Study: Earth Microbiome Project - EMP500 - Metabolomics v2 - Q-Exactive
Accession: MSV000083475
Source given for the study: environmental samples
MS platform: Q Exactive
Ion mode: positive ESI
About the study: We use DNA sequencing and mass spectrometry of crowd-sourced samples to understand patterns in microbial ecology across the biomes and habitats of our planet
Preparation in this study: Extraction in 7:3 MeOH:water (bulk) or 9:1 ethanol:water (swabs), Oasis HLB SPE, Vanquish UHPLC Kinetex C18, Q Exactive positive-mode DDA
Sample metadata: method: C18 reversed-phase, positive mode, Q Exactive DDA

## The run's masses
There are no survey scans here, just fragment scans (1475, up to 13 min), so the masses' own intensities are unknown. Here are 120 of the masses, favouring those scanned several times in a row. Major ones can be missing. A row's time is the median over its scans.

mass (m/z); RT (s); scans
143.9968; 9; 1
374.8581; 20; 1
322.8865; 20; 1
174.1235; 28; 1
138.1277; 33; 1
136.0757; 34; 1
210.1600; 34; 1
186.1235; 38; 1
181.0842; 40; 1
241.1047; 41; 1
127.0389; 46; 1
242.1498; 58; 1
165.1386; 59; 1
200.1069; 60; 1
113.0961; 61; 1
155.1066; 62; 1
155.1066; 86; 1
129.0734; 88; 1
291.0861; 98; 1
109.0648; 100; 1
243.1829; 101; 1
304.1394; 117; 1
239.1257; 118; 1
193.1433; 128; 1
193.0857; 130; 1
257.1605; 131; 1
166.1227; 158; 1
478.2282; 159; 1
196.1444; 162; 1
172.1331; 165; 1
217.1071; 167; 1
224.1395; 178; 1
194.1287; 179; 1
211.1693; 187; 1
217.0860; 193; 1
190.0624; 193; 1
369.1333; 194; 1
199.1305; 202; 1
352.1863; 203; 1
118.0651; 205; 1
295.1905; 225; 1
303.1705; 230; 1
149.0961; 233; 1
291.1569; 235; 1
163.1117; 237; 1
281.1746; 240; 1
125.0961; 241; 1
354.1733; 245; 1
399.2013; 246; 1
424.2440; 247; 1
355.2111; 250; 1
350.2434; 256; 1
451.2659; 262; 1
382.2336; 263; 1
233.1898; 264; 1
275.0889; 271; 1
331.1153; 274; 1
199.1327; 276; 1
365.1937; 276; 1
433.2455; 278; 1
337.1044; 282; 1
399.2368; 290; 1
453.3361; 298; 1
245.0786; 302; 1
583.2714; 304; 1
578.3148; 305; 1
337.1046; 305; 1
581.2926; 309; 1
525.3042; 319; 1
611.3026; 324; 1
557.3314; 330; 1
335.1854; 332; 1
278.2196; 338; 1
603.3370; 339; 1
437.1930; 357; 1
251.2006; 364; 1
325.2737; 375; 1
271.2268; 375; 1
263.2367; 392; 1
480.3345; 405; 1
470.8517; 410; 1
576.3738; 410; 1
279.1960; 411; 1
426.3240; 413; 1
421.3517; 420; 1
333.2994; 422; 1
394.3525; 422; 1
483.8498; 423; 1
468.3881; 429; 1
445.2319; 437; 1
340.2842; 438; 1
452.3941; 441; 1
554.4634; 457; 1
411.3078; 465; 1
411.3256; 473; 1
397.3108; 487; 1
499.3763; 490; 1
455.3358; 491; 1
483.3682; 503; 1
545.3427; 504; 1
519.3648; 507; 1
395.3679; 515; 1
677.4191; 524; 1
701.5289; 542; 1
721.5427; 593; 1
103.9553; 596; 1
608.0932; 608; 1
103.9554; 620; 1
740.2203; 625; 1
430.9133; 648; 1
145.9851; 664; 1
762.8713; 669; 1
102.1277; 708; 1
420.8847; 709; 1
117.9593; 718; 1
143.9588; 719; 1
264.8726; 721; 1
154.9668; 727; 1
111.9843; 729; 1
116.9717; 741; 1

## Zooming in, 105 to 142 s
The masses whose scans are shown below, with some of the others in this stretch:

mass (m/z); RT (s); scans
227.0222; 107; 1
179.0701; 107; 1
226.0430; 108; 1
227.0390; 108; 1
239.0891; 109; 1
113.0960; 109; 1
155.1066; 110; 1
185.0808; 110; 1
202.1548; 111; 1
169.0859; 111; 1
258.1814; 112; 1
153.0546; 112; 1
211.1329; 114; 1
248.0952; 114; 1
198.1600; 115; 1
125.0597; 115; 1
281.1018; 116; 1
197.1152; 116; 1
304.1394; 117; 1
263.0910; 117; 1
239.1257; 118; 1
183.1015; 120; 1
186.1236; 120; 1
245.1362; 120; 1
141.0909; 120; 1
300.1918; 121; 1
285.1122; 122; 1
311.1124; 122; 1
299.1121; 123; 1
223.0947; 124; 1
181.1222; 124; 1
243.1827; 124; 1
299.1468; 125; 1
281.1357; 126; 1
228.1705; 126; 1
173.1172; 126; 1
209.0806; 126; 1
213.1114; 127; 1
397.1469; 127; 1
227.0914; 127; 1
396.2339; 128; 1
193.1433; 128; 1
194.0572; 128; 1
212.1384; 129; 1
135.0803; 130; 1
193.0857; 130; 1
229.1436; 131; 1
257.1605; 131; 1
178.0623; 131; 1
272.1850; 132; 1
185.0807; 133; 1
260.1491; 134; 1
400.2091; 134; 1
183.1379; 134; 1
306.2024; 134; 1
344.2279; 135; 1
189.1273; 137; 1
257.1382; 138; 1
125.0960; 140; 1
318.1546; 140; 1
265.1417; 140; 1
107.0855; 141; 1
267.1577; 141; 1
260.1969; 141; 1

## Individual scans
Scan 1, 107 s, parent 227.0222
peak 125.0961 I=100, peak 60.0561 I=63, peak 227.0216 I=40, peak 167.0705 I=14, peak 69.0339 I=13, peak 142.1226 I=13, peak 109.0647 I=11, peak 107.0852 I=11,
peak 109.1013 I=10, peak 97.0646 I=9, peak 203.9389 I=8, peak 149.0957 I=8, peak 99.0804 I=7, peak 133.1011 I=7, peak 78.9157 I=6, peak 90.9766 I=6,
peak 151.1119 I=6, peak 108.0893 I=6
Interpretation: By mass alone: 69.0339 C4H5O+.

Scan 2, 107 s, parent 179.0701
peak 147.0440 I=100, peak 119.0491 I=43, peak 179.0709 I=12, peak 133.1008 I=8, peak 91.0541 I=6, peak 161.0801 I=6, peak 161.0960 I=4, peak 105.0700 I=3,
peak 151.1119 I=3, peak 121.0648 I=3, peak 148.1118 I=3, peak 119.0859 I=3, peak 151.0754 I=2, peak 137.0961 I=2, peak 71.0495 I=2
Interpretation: [M+H]+ of C10H10O3; a weak lead is Methyl 4-hydroxycinnamate, COC(=O)C=Cc1ccc(O)cc1 or something close to it.
Fragment ions: 91.0541 C7H7+ (loss of C3H4O3); 119.0491 C8H7O+ (loss of C2H4O2); 147.0440 C9H7O2+ (loss of CH4O); 179.0709 C10H11O3+ (precursor)
Chance of each structure for C10H10O3 [M+H]+: Methyl 4-hydroxycinnamate, COC(=O)C=Cc1ccc(O)cc1 (0.38); Coniferyl aldehyde, COc1cc(C=CC=O)ccc1O (0.07); none of these (0.55)

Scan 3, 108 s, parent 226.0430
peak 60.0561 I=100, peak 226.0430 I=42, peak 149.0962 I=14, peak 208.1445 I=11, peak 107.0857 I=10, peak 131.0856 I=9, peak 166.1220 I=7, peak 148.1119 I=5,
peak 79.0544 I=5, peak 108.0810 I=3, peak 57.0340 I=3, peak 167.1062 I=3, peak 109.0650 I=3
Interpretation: No annotation.

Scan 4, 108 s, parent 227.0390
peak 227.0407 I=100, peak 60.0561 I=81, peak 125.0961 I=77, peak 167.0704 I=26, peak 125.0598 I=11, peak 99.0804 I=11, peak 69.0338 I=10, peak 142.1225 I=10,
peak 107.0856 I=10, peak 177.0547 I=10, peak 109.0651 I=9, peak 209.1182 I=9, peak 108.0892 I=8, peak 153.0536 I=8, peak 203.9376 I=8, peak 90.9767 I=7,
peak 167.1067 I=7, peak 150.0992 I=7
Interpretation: By mass alone: 167.0704 C9H11O3+, 125.0598 C7H9O2+, 109.0651 C7H9O+, 107.0856 C8H11+, 69.0338 C4H5O+.

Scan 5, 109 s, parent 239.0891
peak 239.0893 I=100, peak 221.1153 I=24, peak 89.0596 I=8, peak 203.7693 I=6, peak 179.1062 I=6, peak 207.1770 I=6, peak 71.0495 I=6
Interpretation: Ion formula probably C10H16NaO5+. Another ion of the same compound would help confirm this.

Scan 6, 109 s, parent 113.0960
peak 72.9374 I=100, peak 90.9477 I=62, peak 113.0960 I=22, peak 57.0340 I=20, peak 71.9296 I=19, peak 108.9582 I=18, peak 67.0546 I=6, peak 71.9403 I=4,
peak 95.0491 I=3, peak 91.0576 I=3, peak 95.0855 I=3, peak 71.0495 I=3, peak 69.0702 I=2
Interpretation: Ion formula probably C7H13O+. Some main peaks are unassigned, so the spectrum may be mixed.

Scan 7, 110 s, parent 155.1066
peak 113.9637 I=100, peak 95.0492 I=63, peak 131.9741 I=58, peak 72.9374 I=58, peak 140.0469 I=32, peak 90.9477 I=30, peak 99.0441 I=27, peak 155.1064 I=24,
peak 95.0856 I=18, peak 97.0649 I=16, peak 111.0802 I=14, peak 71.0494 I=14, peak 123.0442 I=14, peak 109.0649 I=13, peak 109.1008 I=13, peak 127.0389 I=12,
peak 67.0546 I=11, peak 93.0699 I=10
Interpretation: Likely formula C9H14O2 ([M+H]+, ion C9H15O2+). Some main peaks are unassigned, so the spectrum may be mixed.

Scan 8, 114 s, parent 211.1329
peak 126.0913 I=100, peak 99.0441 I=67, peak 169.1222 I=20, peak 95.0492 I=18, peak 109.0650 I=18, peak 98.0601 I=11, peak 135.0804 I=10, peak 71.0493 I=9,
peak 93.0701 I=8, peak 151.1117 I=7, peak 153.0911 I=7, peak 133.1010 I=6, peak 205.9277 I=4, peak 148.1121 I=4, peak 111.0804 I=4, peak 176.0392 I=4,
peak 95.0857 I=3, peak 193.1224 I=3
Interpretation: Likely formula C12H18O3 ([M+H]+, ion C12H19O3+).
Fragment ions: 71.0493 C4H7O+; 93.0701 C7H9+; 95.0492 C6H7O+; 99.0441 C5H7O2+; 109.0650 C7H9O+; 133.1010 C10H13+ (loss of C2H6O3); 135.0804 C9H11O+ (loss of C3H8O2); 151.1117 C10H15O+ (loss of C2H4O2); 153.0911 C9H13O2+ (loss of C3H6O); 169.1222 C10H17O2+ (loss of C2H2O)

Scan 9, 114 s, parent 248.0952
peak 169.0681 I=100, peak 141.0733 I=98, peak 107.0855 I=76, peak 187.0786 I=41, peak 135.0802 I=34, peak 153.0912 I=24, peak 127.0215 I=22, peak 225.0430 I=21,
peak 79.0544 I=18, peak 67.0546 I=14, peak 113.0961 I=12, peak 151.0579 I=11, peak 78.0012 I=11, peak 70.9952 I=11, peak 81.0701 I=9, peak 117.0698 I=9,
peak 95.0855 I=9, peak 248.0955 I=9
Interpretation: Likely formula C10H17NO4S ([M+H]+, ion C10H18NO4S+).
Fragment ions: 67.0546 C5H7+; 70.9952 C3H3S+; 78.0012 CH4NOS+; 79.0544 C6H7+; 81.0701 C6H9+; 95.0855 C7H11+; 107.0855 C8H11+; 113.0961 C7H13O+; 117.0698 C9H9+; 127.0215 C6H7OS+; 135.0802 C9H11O+; 141.0733 C8H13S+; 151.0579 C9H11S+; 153.0912 C9H13O2+ (loss of CH5NO2S); 169.0681 C9H13OS+ (loss of CH5NO3); 187.0786 C9H15O2S+ (loss of CH3NO2); 248.0955 C10H18NO4S+ (precursor)

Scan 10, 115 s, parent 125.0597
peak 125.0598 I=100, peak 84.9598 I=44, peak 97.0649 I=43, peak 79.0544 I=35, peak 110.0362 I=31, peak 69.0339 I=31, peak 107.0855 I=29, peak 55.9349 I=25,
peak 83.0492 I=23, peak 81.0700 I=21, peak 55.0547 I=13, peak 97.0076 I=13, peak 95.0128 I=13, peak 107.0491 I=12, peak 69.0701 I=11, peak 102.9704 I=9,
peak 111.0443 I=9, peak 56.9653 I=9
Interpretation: Likely formula C7H8O2 ([M+H]+, ion C7H9O2+).
Fragment ions: 55.0547 C4H7+ (loss of C3H2O2); 69.0339 C4H5O+ (loss of C3H4O); 69.0701 C5H9+ (loss of C2O2); 79.0544 C6H7+ (loss of CH2O2); 81.0700 C6H9+ (loss of CO2); 83.0492 C5H7O+ (loss of C2H2O); 95.0128 C5H3O2+ (loss of C2H6); 97.0649 C6H9O+ (loss of CO); 107.0491 C7H7O+ (loss of H2O); 110.0362 C6H6O2+•; 111.0443 C6H7O2+ (loss of CH2); 125.0598 C7H9O2+ (precursor)
Chance of each structure for C7H8O2 [M+H]+: Guaiacol, COc1ccccc1O (0.11); 3-methoxyphenol, COc1cccc(O)c1 (0.05); 4-Methoxyphenol, COc1ccc(O)cc1 (0.04); Methylhydroquinone, Cc1cc(O)ccc1O (0.03); none of these (0.77)

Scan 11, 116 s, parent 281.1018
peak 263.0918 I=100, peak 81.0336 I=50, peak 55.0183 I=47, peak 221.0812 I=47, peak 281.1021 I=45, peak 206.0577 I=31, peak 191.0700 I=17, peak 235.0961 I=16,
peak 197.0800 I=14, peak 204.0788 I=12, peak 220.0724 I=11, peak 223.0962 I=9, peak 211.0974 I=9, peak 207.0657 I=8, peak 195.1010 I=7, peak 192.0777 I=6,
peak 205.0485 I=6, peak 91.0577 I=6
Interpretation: The ion is C14H17O6+. This scan alone may not settle the call.
Fragment ions: 55.0183 C3H3O+; 81.0336 C5H5O+; 191.0700 C11H11O3+ (loss of C3H6O3); 195.1010 C11H15O3+ (loss of C3H2O3); 197.0800 C10H13O4+ (loss of C4H4O2); 204.0788 C12H12O3+•; 205.0485 C11H9O4+ (loss of C3H8O2); 206.0577 C11H10O4+•; 207.0657 C11H11O4+ (loss of C3H6O2); 211.0974 C11H15O4+ (loss of C3H2O2); 220.0724 C12H12O4+•; 221.0812 C12H13O4+ (loss of C2H4O2); 223.0962 C12H15O4+ (loss of C2H2O2); 235.0961 C13H15O4+ (loss of CH2O2); 263.0918 C14H15O5+ (loss of H2O); 281.1021 C14H17O6+ (precursor)

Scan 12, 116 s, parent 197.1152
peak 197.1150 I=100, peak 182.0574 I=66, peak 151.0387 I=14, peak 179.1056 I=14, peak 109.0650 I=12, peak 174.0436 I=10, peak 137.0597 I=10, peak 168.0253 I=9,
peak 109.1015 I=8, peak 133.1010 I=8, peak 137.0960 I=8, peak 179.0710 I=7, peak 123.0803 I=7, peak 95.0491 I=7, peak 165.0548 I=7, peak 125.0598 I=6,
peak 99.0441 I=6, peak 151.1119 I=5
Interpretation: Precursor loses H2O to 179.1056. By mass alone: 137.0960 C9H13O+, 137.0597 C8H9O2+, 133.1010 C10H13+, 125.0598 C7H9O2+, 123.0803 C8H11O+.

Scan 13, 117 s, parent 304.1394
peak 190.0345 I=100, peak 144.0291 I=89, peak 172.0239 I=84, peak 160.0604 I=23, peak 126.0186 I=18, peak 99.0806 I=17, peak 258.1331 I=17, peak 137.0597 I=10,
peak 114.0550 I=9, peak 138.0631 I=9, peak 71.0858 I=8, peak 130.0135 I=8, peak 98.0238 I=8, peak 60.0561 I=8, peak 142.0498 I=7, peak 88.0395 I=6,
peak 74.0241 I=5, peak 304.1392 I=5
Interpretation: Ion formula probably C13H22NO7+.
Fragment ions: 71.0858 C5H11+; 74.0241 C2H4NO2+; 88.0395 C3H6NO2+; 98.0238 C4H4NO2+; 99.0806 C6H11O+; 114.0550 C5H8NO2+; 126.0186 C5H4NO3+; 130.0135 C4H4NO4+; 137.0597 C8H9O2+; 142.0498 C6H8NO3+; 144.0291 C5H6NO4+; 160.0604 C6H10NO4+; 172.0239 C6H6NO5+; 190.0345 C6H8NO6+; 258.1331 C12H20NO5+ (loss of CH2O2); 304.1392 C13H22NO7+ (precursor)

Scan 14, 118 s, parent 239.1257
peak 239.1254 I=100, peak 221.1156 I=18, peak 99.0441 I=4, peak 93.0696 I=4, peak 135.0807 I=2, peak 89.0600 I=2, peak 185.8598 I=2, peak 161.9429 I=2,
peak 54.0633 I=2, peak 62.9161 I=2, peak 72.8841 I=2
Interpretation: Ion formula probably C11H20NaO4+. This scan alone may not settle the call.
Fragment ions: 89.0600 C4H9O2+; 93.0696 C7H9+; 99.0441 C5H7O2+; 135.0807 C9H11O+; 221.1156 C11H18NaO3+ (loss of H2O); 239.1254 C11H20NaO4+ (precursor)

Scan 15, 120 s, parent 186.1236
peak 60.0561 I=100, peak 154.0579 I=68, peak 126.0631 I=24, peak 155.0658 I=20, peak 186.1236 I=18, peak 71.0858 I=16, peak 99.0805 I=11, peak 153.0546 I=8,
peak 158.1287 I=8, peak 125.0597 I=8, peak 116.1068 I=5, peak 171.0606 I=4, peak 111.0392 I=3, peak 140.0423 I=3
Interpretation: Likely formula C8H15N3O2 ([M+H]+, ion C8H16N3O2+).
Fragment ions: 71.0858 C5H11+; 99.0805 C6H11O+ (loss of C2H5N3O); 116.1068 C6H14NO+ (loss of C2H2N2O); 125.0597 C7H9O2+ (loss of CH7N3); 158.1287 C7H16N3O+ (loss of CO); 186.1236 C8H16N3O2+ (precursor)

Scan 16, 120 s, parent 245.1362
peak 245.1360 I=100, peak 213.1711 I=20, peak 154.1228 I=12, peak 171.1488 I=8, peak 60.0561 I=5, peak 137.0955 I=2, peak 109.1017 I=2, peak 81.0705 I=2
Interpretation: By mass alone: 171.1488 C9H19N2O+, 154.1228 C9H16NO+, 109.1017 C8H13+.

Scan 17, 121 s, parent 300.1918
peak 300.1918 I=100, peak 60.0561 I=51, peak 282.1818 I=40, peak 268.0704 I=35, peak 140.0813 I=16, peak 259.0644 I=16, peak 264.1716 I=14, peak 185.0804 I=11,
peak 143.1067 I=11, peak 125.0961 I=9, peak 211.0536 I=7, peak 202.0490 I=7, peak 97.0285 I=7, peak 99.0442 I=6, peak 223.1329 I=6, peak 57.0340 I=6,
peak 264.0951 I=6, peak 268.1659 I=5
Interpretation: Likely formula C14H25N3O4 ([M+H]+, ion C14H26N3O4+).
Fragment ions: 57.0340 C3H5O+; 97.0285 C5H5O2+; 99.0442 C5H7O2+; 125.0961 C8H13O+; 140.0813 C6H10N3O+; 143.1067 C8H15O2+; 185.0804 C9H13O4+; 223.1329 C13H19O3+ (loss of CH7N3O); 268.1659 C13H22N3O3+ (loss of CH4O); 282.1818 C14H24N3O3+ (loss of H2O); 300.1918 C14H26N3O4+ (precursor)

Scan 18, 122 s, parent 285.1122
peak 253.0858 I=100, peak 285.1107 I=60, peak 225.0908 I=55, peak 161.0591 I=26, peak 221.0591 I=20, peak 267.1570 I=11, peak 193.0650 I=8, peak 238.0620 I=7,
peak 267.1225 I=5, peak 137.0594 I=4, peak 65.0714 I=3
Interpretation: [M+H-H2O]+ of C17H18O5; a weak lead is guaiacyl chalcone, COc1cc(C=CC(O)c2ccc(O)c(OC)c2)ccc1O or something close to it.
Fragment ions: 161.0591 C10H9O2+; 193.0650 C14H9O+ (loss of C3H8O3); 221.0591 C15H9O2+; 225.0908 C15H13O2+ (loss of C2H4O2); 253.0858 C16H13O3+ (loss of CH4O); 285.1107 C17H17O4+ (precursor)
Chance of each structure: guaiacyl chalcone, COc1cc(C=CC(O)c2ccc(O)c(OC)c2)ccc1O as [M+H-H2O]+ (0.48); COc1cc(C=C=Cc2ccc(O)c(OC)c2)ccc1O as [M+H]+ (0.04); none of these (0.48)

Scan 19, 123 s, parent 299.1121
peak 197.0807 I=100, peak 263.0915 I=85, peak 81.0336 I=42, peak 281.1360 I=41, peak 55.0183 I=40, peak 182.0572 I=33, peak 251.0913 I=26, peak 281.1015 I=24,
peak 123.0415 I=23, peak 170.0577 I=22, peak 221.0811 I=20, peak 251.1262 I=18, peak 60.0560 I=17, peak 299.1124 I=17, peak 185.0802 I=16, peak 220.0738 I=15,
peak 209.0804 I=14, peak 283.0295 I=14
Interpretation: The ion is C14H19O7+. This scan alone may not settle the call.
Fragment ions: 55.0183 C3H3O+; 81.0336 C5H5O+; 170.0577 C8H10O4+•; 182.0572 C9H10O4+•; 185.0802 C9H13O4+; 197.0807 C10H13O4+; 209.0804 C11H13O4+ (loss of C3H6O3); 220.0738 C12H12O4+•; 221.0811 C12H13O4+ (loss of C2H6O3); 251.0913 C13H15O5+ (loss of CH4O2); 263.0915 C14H15O5+ (loss of 2 H2O); 281.1015 C14H17O6+ (loss of H2O); 299.1124 C14H19O7+ (precursor)

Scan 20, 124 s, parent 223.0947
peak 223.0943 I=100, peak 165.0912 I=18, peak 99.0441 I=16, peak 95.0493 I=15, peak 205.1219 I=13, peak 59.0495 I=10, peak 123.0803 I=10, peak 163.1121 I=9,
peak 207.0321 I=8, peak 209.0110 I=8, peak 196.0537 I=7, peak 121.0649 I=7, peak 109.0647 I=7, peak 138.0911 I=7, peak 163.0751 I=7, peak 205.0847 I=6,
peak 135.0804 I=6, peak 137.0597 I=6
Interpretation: Likely formula C10H16O4 ([M+Na]+, ion C10H16NaO4+). This scan alone may not settle the call.
Fragment ions: 59.0495 C3H7O+; 95.0493 C6H7O+; 99.0441 C5H7O2+; 109.0647 C7H9O+; 121.0649 C8H9O+; 123.0803 C8H11O+; 135.0804 C9H11O+; 137.0597 C8H9O2+; 163.0751 C10H11O2+; 165.0912 C10H13O2+; 223.0943 C10H16NaO4+ (precursor)

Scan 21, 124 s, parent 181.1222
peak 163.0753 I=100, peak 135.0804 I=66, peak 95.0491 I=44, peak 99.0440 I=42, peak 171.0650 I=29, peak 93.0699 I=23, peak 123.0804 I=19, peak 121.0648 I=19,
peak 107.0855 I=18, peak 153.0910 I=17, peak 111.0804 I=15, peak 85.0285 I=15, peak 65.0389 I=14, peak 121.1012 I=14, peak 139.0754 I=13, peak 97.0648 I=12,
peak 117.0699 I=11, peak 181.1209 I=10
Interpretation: The ion is C11H17O2+.
Fragment ions: 65.0389 C5H5+; 85.0285 C4H5O2+ (loss of C7H12); 93.0699 C7H9+ (loss of C4H8O2); 95.0491 C6H7O+ (loss of C5H10O); 97.0648 C6H9O+ (loss of C5H8O); 99.0440 C5H7O2+ (loss of C6H10); 107.0855 C8H11+ (loss of C3H6O2); 111.0804 C7H11O+ (loss of C4H6O); 117.0699 C9H9+; 121.0648 C8H9O+ (loss of C3H8O); 121.1012 C9H13+ (loss of C2H4O2); 123.0804 C8H11O+ (loss of C3H6O); 135.0804 C9H11O+ (loss of C2H6O); 139.0754 C8H11O2+ (loss of C3H6); 153.0910 C9H13O2+ (loss of C2H4); 181.1209 C11H17O2+ (precursor)

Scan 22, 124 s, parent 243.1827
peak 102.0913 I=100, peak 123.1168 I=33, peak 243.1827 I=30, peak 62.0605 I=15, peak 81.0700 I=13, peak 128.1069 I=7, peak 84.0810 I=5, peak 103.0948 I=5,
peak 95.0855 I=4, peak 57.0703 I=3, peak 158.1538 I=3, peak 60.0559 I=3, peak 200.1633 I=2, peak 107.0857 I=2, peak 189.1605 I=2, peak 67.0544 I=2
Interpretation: By mass alone: 128.1069 C7H14NO+, 123.1168 C9H15+, 102.0913 C5H12NO+, 84.0810 C5H10N+, 81.0700 C6H9+, 62.0605 C2H8NO+.

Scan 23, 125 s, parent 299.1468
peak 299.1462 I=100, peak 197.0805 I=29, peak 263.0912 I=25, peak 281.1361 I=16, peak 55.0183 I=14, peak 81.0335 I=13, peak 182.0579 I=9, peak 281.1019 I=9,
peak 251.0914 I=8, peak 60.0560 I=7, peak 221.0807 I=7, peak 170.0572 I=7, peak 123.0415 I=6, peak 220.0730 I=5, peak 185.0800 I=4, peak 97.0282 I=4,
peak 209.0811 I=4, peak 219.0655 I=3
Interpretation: Ion formula probably C13H24NaO6+.
Fragment ions: 55.0183 C3H3O+; 81.0335 C5H5O+; 97.0282 C5H5O2+; 123.0415 C5H8NaO2+; 185.0800 C9H13O4+; 197.0805 C10H13O4+; 281.1361 C13H22NaO5+ (loss of H2O); 299.1462 C13H24NaO6+ (precursor)

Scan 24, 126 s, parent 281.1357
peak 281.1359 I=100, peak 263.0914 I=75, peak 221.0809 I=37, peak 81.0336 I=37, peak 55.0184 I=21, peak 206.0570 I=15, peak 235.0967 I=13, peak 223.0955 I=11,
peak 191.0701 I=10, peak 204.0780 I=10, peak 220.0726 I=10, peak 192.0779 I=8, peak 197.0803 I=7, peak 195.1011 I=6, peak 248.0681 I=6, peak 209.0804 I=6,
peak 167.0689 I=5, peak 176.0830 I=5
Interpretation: Ion formula probably C13H22NaO5+. Another ion of the same compound would help confirm this.

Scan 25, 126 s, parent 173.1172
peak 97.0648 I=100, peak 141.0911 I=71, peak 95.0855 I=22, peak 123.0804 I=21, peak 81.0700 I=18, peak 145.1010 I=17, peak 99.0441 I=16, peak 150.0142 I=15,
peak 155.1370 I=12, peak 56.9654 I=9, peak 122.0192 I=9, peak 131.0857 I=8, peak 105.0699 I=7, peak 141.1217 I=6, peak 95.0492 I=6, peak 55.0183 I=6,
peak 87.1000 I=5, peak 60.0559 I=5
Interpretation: Likely formula C9H16O3 ([M+H]+, ion C9H17O3+).
Fragment ions: 55.0183 C3H3O+; 81.0700 C6H9+ (loss of C3H8O3); 95.0492 C6H7O+; 95.0855 C7H11+ (loss of C2H6O3); 97.0648 C6H9O+ (loss of C3H8O2); 99.0441 C5H7O2+ (loss of C4H10O); 105.0699 C8H9+; 123.0804 C8H11O+; 141.0911 C8H13O2+ (loss of CH4O)

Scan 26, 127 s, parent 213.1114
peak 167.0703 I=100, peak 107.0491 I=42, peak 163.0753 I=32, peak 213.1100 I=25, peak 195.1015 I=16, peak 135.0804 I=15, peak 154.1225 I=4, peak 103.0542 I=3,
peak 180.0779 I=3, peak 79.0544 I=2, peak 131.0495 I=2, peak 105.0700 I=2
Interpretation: Tentatively 4-(3-hydroxypropyl)-2,6-dimethoxyphenol, COc1cc(CCCO)cc(OC)c1O (C11H16O4, [M+H]+). Likely class: Phenols.
Fragment ions: 107.0491 C7H7O+; 135.0804 C9H11O+ (loss of C2H6O3); 163.0753 C10H11O2+; 167.0703 C9H11O3+ (loss of C2H6O); 195.1015 C11H15O3+ (loss of H2O); 213.1100 C11H17O4+ (precursor)
Chance of each structure for C11H16O4 [M+H]+: 4-(3-hydroxypropyl)-2,6-dimethoxyphenol, COc1cc(CCCO)cc(OC)c1O (0.68); none of these (0.32)

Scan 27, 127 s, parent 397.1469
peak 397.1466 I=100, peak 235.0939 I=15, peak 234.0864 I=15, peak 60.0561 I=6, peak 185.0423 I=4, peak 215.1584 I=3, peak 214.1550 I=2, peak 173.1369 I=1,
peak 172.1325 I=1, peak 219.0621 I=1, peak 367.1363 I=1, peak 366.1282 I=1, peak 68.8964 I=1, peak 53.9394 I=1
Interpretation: Likely formula C17H26O9 ([M+Na]+, ion C17H26NaO9+).
Fragment ions: 185.0423 C6H10NaO5+; 219.0621 C10H12NaO4+; 234.0864 C11H15NaO4+•; 235.0939 C11H16NaO4+; 367.1363 C16H24NaO8+ (loss of CH2O); 397.1466 C17H26NaO9+ (precursor)
Chance of each structure for C17H26O9 [M+Na]+: Dihydrosyringin, COc1cc(CCCO)cc(OC)c1OC1OC(CO)C(O)C(O)C1O (0.10); none of these (0.90)

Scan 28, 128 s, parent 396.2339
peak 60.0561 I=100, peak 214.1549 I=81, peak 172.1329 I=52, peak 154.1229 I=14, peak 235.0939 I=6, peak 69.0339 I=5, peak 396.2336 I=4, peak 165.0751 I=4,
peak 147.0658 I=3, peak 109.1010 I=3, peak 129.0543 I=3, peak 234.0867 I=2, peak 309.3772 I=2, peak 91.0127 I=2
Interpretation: Ion formula probably C16H34N3O8+. Another ion of the same compound would help confirm this.
Fragment ions: 69.0339 C4H5O+; 154.1229 C9H16NO+; 172.1329 C9H18NO2+; 214.1549 C10H20N3O2+; 396.2336 C16H34N3O8+ (precursor)

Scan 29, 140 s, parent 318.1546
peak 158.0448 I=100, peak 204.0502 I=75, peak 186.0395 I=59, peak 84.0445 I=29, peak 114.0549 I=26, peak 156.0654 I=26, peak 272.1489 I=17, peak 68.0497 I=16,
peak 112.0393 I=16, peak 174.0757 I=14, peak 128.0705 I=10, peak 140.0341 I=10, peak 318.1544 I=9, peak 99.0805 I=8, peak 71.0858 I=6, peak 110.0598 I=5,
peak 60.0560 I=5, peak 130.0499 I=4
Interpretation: Likely formula C14H23NO7 ([M+H]+, ion C14H24NO7+). Likely class: Carboxylic acids and derivatives.
Fragment ions: 68.0497 C4H6N+; 71.0858 C5H11+; 84.0445 C4H6NO+; 99.0805 C6H11O+; 110.0598 C6H8NO+; 112.0393 C5H6NO2+; 114.0549 C5H8NO2+; 128.0705 C6H10NO2+; 130.0499 C5H8NO3+; 140.0341 C6H6NO3+; 156.0654 C7H10NO3+; 158.0448 C6H8NO4+; 174.0757 C7H12NO4+; 186.0395 C7H8NO5+; 204.0502 C7H10NO6+; 272.1489 C13H22NO5+ (loss of CH2O2); 318.1544 C14H24NO7+ (precursor)

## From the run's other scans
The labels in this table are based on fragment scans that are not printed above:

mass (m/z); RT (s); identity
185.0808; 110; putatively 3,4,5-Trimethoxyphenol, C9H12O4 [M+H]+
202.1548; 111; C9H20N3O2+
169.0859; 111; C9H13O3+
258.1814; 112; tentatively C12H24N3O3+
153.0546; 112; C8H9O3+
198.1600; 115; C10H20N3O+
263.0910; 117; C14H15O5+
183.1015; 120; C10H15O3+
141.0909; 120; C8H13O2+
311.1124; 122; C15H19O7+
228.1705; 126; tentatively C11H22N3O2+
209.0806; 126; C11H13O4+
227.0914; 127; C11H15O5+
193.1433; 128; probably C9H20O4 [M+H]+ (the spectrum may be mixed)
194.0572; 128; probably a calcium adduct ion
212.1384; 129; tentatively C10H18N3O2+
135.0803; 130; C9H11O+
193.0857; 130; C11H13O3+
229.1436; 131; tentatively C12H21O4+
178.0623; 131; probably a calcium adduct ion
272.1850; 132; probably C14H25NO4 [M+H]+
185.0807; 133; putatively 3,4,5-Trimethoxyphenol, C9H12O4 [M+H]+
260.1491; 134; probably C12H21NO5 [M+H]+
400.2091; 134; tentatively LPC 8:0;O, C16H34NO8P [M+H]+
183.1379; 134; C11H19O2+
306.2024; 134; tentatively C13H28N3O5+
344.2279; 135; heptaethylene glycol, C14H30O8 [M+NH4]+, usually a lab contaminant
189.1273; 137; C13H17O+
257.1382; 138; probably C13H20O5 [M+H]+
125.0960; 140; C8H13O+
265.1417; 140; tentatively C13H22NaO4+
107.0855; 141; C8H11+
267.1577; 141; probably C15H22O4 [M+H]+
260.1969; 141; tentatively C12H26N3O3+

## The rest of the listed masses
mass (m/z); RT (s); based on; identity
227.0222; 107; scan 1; unassigned
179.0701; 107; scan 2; tentatively Methyl 4-hydroxycinnamate or an isomer, C10H10O3 [M+H]+
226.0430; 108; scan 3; unassigned
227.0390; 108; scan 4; unassigned
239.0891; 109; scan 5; tentatively C10H16NaO5+
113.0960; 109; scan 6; tentatively C7H13O+ (the spectrum may be mixed)
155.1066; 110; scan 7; probably C9H14O2 [M+H]+ (the spectrum may be mixed)
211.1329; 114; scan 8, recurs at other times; probably C12H18O3 [M+H]+ (perhaps background, or a peak's tail)
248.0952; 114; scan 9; probably C10H17NO4S [M+H]+
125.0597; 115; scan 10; probably C7H8O2 [M+H]+
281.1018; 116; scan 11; probably C14H17O6+
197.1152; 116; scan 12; unassigned
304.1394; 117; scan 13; tentatively C13H22NO7+
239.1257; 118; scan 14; tentatively C11H20NaO4+
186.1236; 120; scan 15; probably C8H15N3O2 [M+H]+
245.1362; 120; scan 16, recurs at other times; unassigned (perhaps background, or a peak's tail)
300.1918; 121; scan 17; probably C14H25N3O4 [M+H]+
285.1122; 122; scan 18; tentatively guaiacyl chalcone or an isomer, C17H18O5 [M+H-H2O]+
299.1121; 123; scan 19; probably C14H19O7+
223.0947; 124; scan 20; probably C10H16O4 [M+Na]+
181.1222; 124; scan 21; C11H17O2+
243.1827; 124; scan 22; unassigned
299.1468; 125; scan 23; tentatively C13H24NaO6+
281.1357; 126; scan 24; tentatively C13H22NaO5+
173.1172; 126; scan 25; probably C9H16O3 [M+H]+
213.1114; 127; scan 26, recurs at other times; tentatively 4-(3-hydroxypropyl)-2,6-dimethoxyphenol, C11H16O4 [M+H]+ (perhaps background, or a peak's tail)
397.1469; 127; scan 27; probably C17H26O9 [M+Na]+
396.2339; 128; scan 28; tentatively C16H34N3O8+
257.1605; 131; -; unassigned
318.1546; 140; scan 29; probably C14H23NO7 [M+H]+